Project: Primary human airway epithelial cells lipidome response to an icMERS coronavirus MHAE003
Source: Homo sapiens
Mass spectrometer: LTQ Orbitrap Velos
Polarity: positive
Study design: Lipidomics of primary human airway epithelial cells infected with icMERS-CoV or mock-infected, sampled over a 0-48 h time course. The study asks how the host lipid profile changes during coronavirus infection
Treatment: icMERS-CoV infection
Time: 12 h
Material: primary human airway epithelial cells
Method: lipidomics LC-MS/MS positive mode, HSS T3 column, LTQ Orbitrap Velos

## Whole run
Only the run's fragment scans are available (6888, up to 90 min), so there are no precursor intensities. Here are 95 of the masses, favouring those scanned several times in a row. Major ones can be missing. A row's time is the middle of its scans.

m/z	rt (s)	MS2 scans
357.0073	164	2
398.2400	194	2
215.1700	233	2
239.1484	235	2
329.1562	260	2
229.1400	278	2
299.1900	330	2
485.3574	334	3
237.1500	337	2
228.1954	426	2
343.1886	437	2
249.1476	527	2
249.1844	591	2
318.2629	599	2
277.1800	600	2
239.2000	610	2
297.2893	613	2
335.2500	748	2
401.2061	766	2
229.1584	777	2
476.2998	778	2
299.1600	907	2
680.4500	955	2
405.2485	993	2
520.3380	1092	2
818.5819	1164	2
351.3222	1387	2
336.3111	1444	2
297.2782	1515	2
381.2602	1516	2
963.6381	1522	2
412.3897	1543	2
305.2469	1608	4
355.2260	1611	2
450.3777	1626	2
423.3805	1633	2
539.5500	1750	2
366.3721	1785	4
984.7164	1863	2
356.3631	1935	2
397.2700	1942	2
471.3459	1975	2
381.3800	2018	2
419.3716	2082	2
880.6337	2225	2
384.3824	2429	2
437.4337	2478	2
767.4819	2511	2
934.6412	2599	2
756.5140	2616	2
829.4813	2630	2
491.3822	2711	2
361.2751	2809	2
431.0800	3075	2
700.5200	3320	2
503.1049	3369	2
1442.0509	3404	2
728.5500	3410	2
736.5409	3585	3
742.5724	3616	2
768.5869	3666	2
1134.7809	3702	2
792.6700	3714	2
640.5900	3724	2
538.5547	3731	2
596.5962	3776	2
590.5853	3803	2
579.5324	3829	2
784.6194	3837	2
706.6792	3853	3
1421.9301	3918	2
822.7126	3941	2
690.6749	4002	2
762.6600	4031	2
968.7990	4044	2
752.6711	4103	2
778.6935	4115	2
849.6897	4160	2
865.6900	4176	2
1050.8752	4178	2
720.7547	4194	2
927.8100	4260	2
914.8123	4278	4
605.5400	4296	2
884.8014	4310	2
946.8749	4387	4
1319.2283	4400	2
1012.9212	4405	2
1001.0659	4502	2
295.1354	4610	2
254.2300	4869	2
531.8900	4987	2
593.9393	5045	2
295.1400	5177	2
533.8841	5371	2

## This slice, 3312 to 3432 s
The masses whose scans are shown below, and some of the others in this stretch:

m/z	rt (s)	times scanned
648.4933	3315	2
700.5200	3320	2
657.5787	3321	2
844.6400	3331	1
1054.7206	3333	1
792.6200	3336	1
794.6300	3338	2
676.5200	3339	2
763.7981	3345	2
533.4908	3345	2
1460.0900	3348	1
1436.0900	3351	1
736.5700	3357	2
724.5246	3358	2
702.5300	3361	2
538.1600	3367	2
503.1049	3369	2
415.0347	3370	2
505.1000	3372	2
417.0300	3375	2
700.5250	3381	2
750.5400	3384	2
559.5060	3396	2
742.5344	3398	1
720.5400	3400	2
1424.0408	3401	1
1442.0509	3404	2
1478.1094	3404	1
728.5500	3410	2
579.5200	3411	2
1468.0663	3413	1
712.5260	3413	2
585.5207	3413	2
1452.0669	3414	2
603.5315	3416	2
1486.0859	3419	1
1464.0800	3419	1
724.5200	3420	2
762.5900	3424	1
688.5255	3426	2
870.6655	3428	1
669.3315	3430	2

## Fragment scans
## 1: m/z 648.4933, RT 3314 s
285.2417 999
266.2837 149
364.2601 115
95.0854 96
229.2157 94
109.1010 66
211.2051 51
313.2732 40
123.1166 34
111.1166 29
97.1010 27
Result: A weak lead: PE O-30:1, C35H70NO7P, [M+H]+. Estimated probability 0.62.
Assigned peaks: 95.0854: C7H11+ | 109.1010: C8H13+ | 211.2051: C14H27O+ | 229.2157: C14H29O2+ | 266.2837: C18H36N+ | 285.2417: C17H33O3+ | 313.2732: C19H37O3+ | 364.2601: C18H39NO4P+

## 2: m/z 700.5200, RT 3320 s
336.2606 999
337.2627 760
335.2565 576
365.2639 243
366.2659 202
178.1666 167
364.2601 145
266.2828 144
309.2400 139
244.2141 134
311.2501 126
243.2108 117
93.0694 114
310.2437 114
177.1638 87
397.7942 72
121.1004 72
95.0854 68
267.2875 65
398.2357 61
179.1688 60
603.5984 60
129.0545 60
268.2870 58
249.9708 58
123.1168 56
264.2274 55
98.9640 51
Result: Small ions: 123.1168 C9H15+, 121.1004 C9H13+, 95.0854 C7H11+, 93.0694 C7H9+.

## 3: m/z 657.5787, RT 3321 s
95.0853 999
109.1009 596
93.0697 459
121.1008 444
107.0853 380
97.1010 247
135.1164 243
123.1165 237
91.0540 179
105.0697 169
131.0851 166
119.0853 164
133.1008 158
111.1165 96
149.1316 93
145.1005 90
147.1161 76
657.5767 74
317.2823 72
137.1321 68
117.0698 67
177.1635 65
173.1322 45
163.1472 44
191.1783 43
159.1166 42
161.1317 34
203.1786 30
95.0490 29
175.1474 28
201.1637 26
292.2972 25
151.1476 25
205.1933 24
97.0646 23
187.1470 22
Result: Ion C43H77O4+, likely [M+H-H2O]+ of C43H78O5; structure open. Estimated probability 0.93. Likely class: Glycerolipids.
Assigned peaks: 91.0540: C7H7+ | 93.0697: C7H9+ | 95.0853: C7H11+ | 97.1010: C7H13+ | 105.0697: C8H9+ | 107.0853: C8H11+ | 109.1009: C8H13+ | 111.1165: C8H15+ | 117.0698: C9H9+ | 119.0853: C9H11+ | 121.1008: C9H13+ | 123.1165: C9H15+ | 131.0851: C10H11+ | 133.1008: C10H13+ | 135.1164: C10H15+ | 137.1321: C10H17+ | 145.1005: C11H13+ | 147.1161: C11H15+ | 149.1316: C11H17+ | 159.1166: C12H15+ | 163.1472: C12H19+ | 173.1322: C13H17+ | 177.1635: C13H21+ | 191.1783: C14H23+ | 317.2823: C22H37O+ | 657.5767: precursor

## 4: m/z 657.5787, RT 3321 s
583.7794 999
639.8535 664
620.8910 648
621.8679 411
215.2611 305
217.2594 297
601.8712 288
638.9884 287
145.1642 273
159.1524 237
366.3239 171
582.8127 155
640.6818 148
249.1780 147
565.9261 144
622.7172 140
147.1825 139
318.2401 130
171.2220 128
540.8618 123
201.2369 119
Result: Ion formula C43H77O4+; adduct and structure open. This scan alone may not settle the call.

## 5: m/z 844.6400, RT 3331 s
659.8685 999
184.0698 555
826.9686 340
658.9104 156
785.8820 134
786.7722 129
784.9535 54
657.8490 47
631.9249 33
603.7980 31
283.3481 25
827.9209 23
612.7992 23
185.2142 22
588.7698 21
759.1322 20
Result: Tentative composition C47H91NO9P+. Much of the strong signal is not assigned to this ion.

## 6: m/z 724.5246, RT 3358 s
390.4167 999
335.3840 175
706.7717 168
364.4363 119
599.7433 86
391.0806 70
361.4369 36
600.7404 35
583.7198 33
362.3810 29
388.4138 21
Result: Ion formula C41H75NO7P+; adduct and structure open. This scan alone may not settle the call. Much of the strong signal is not assigned to this ion.

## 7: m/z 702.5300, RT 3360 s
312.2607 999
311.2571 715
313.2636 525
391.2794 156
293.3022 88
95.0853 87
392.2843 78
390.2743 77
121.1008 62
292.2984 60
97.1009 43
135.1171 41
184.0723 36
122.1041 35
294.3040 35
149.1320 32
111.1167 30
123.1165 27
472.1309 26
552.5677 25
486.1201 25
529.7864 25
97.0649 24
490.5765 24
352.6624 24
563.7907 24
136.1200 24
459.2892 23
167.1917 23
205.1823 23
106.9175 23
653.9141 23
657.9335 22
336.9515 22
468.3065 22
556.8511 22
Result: Small ions: 121.1008 C9H13+, 95.0853 C7H11+.

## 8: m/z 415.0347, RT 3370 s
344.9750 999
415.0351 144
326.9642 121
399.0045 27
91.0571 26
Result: Reads as inorganic or metal-containing ion. This scan alone may not settle the call. Estimated probability 0.76.

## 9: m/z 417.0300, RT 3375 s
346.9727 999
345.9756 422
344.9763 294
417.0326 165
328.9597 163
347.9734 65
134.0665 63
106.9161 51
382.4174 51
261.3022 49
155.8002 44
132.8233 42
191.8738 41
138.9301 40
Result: Reads as inorganic or metal-containing ion. Estimated probability 0.80.

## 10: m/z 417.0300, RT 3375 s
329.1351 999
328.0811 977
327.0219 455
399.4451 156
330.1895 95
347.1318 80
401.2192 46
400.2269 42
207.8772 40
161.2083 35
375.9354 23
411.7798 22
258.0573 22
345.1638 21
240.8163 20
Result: Reads as inorganic or metal-containing ion. This scan alone may not settle the call. Estimated probability 0.76.

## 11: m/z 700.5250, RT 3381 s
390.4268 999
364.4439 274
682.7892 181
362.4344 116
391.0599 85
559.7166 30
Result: Tentative composition C39H75NO7P+.

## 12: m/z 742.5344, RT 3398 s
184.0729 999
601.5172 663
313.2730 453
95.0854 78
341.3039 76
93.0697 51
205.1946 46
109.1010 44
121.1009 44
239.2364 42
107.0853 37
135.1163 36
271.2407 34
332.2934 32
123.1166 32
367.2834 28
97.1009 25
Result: Ion formula C41H77NO8P+; adduct and structure open. Estimated probability 1.00. Likely class: Glycerophospholipids.
Assigned peaks: 93.0697: C7H9+ | 95.0854: C7H11+ | 109.1010: C8H13+ | 121.1009: C9H13+ | 184.0729: C5H15NO4P+ | 205.1946: C15H25+ | 239.2364: C16H31O+ | 313.2730: C19H37O3+ | 341.3039: C21H41O3+ | 601.5172: C39H69O4+

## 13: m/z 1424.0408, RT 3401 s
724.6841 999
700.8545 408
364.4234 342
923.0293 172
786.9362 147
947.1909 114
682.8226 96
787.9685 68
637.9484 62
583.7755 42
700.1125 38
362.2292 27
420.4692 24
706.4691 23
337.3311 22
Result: Tentative composition C80H149N2O14P2+. This ion alone may not settle the call. Much of the strong signal is not assigned to this ion.

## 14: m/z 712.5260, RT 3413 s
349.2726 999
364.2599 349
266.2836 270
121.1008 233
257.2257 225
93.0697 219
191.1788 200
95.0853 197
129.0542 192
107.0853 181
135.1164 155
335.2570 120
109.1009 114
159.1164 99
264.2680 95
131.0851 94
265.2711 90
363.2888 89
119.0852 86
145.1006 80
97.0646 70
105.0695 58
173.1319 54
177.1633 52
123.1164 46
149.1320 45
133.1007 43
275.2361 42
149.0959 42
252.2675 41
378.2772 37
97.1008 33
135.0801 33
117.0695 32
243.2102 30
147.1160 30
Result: Ion formula C40H75NO7P+; adduct and structure open. Estimated probability 0.99. Likely class: Glycerophospholipids.
Assigned peaks: 93.0697: C7H9+ | 95.0853: C7H11+ | 97.0646: C6H9O+ | 105.0695: C8H9+ | 107.0853: C8H11+ | 109.1009: C8H13+ | 119.0852: C9H11+ | 121.1008: C9H13+ | 123.1164: C9H15+ | 129.0542: C6H9O3+ | 131.0851: C10H11+ | 133.1007: C10H13+ | 135.1164: C10H15+ | 145.1006: C11H13+ | 149.0959: C10H13O+ | 149.1320: C11H17+ | 159.1164: C12H15+ | 173.1319: C13H17+ | 177.1633: C13H21+ | 191.1788: C14H23+ | 252.2675: C17H34N+ | 257.2257: C19H29+ | 264.2680: C18H34N+ | 266.2836: C18H36N+ | 275.2361: C19H31O+ | 335.2570: C21H35O3+ | 349.2726: C22H37O3+ | 363.2888: C23H39O3+ | 364.2599: C18H39NO4P+

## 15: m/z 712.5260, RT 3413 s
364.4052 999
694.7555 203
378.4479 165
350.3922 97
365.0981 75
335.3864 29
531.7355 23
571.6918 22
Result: Ion formula C40H75NO7P+; adduct and structure open. Estimated probability 0.97. Likely class: Glycerophospholipids. This scan alone may not settle the call.

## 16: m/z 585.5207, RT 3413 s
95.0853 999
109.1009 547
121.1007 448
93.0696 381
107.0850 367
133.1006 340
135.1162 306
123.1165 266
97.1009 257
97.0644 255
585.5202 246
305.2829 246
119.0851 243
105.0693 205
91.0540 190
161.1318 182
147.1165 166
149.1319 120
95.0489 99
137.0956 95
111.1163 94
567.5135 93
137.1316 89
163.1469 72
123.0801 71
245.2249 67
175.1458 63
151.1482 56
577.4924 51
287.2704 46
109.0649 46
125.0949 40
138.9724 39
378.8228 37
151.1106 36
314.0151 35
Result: Tentative formulas, best first: C39H69O3+ 0.83; C34H69N2O5+ 0.16. The first would be C39H68O3 as [M+H]+. Under C39H69O3+: assigned product ions: 567.5135 C39H67O2+, 305.2829 C21H37O+, 245.2249 C18H29+, 163.1469 C12H19+, 161.1318 C12H17+, 151.1482 C11H19+, 149.1319 C11H17+, 147.1165 C11H15+, 137.1316 C10H17+, 137.0956 C9H13O+, 135.1162 C10H15+, 133.1006 C10H13+, 125.0949 C8H13O+, 123.1165 C9H15+, 123.0801 C8H11O+, 121.1007 C9H13+, 119.0851 C9H11+, 111.1163 C8H15+, 109.1009 C8H13+, 109.0649 C7H9O+, 107.0850 C8H11+, 105.0693 C8H9+, 97.1009 C7H13+, 97.0644 C6H9O+, 95.0853 C7H11+, 95.0489 C6H7O+, 93.0696 C7H9+, 91.0540 C7H7+.

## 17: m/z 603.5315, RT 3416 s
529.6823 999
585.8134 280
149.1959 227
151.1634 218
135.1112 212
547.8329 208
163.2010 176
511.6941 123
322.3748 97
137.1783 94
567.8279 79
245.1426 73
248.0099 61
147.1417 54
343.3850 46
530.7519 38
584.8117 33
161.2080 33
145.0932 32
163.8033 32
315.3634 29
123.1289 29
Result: Tentative composition C39H71O4+.

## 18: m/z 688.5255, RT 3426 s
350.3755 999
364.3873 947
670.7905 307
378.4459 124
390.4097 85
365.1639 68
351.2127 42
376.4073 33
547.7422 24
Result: Ion formula C38H75NO7P+; adduct and structure open. This scan alone may not settle the call. Much of the strong signal is not assigned to this ion.

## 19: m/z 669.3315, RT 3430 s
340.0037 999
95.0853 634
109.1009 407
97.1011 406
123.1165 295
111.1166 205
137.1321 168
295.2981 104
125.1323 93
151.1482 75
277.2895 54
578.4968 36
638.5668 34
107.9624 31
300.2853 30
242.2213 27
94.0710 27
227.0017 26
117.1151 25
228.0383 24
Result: Small ions: 151.1482 C11H19+, 137.1321 C10H17+, 125.1323 C9H17+, 123.1165 C9H15+, 111.1166 C8H15+, 109.1009 C8H13+, 97.1011 C7H13+, 95.0853 C7H11+.

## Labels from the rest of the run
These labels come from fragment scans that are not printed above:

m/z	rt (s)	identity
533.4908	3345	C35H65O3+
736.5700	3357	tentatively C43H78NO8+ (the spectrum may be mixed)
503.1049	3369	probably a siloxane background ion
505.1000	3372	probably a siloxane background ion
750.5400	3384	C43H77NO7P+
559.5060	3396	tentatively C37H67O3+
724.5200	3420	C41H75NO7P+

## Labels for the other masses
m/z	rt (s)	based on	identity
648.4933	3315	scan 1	tentatively PE O-30:1, C35H70NO7P [M+H]+
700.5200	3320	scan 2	unassigned
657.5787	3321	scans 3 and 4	probably C43H78O5 [M+H-H2O]+
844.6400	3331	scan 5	tentatively C47H91NO9P+ (the spectrum may be mixed)
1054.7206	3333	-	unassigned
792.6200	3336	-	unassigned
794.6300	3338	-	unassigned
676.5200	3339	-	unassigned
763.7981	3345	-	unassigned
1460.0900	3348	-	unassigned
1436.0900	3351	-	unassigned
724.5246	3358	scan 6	probably C41H75NO7P+ (the spectrum may be mixed)
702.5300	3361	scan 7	unassigned
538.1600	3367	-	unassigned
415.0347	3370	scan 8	probably an inorganic or metal-containing ion
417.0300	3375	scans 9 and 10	probably an inorganic or metal-containing ion
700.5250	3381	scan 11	tentatively C39H75NO7P+
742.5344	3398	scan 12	C41H77NO8P+
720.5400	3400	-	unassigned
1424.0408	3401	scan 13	tentatively C80H149N2O14P2+ (the spectrum may be mixed)
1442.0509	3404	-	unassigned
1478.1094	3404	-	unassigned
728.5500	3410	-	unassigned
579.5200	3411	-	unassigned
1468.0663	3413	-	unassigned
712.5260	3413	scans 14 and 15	C40H75NO7P+
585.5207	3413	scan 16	unassigned
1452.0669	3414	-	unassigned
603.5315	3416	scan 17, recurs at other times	tentatively C39H71O4+ (perhaps background, or a peak's tail)
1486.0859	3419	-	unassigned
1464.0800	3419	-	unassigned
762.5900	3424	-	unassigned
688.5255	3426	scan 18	probably C38H75NO7P+ (the spectrum may be mixed)
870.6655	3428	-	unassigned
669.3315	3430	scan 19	unassigned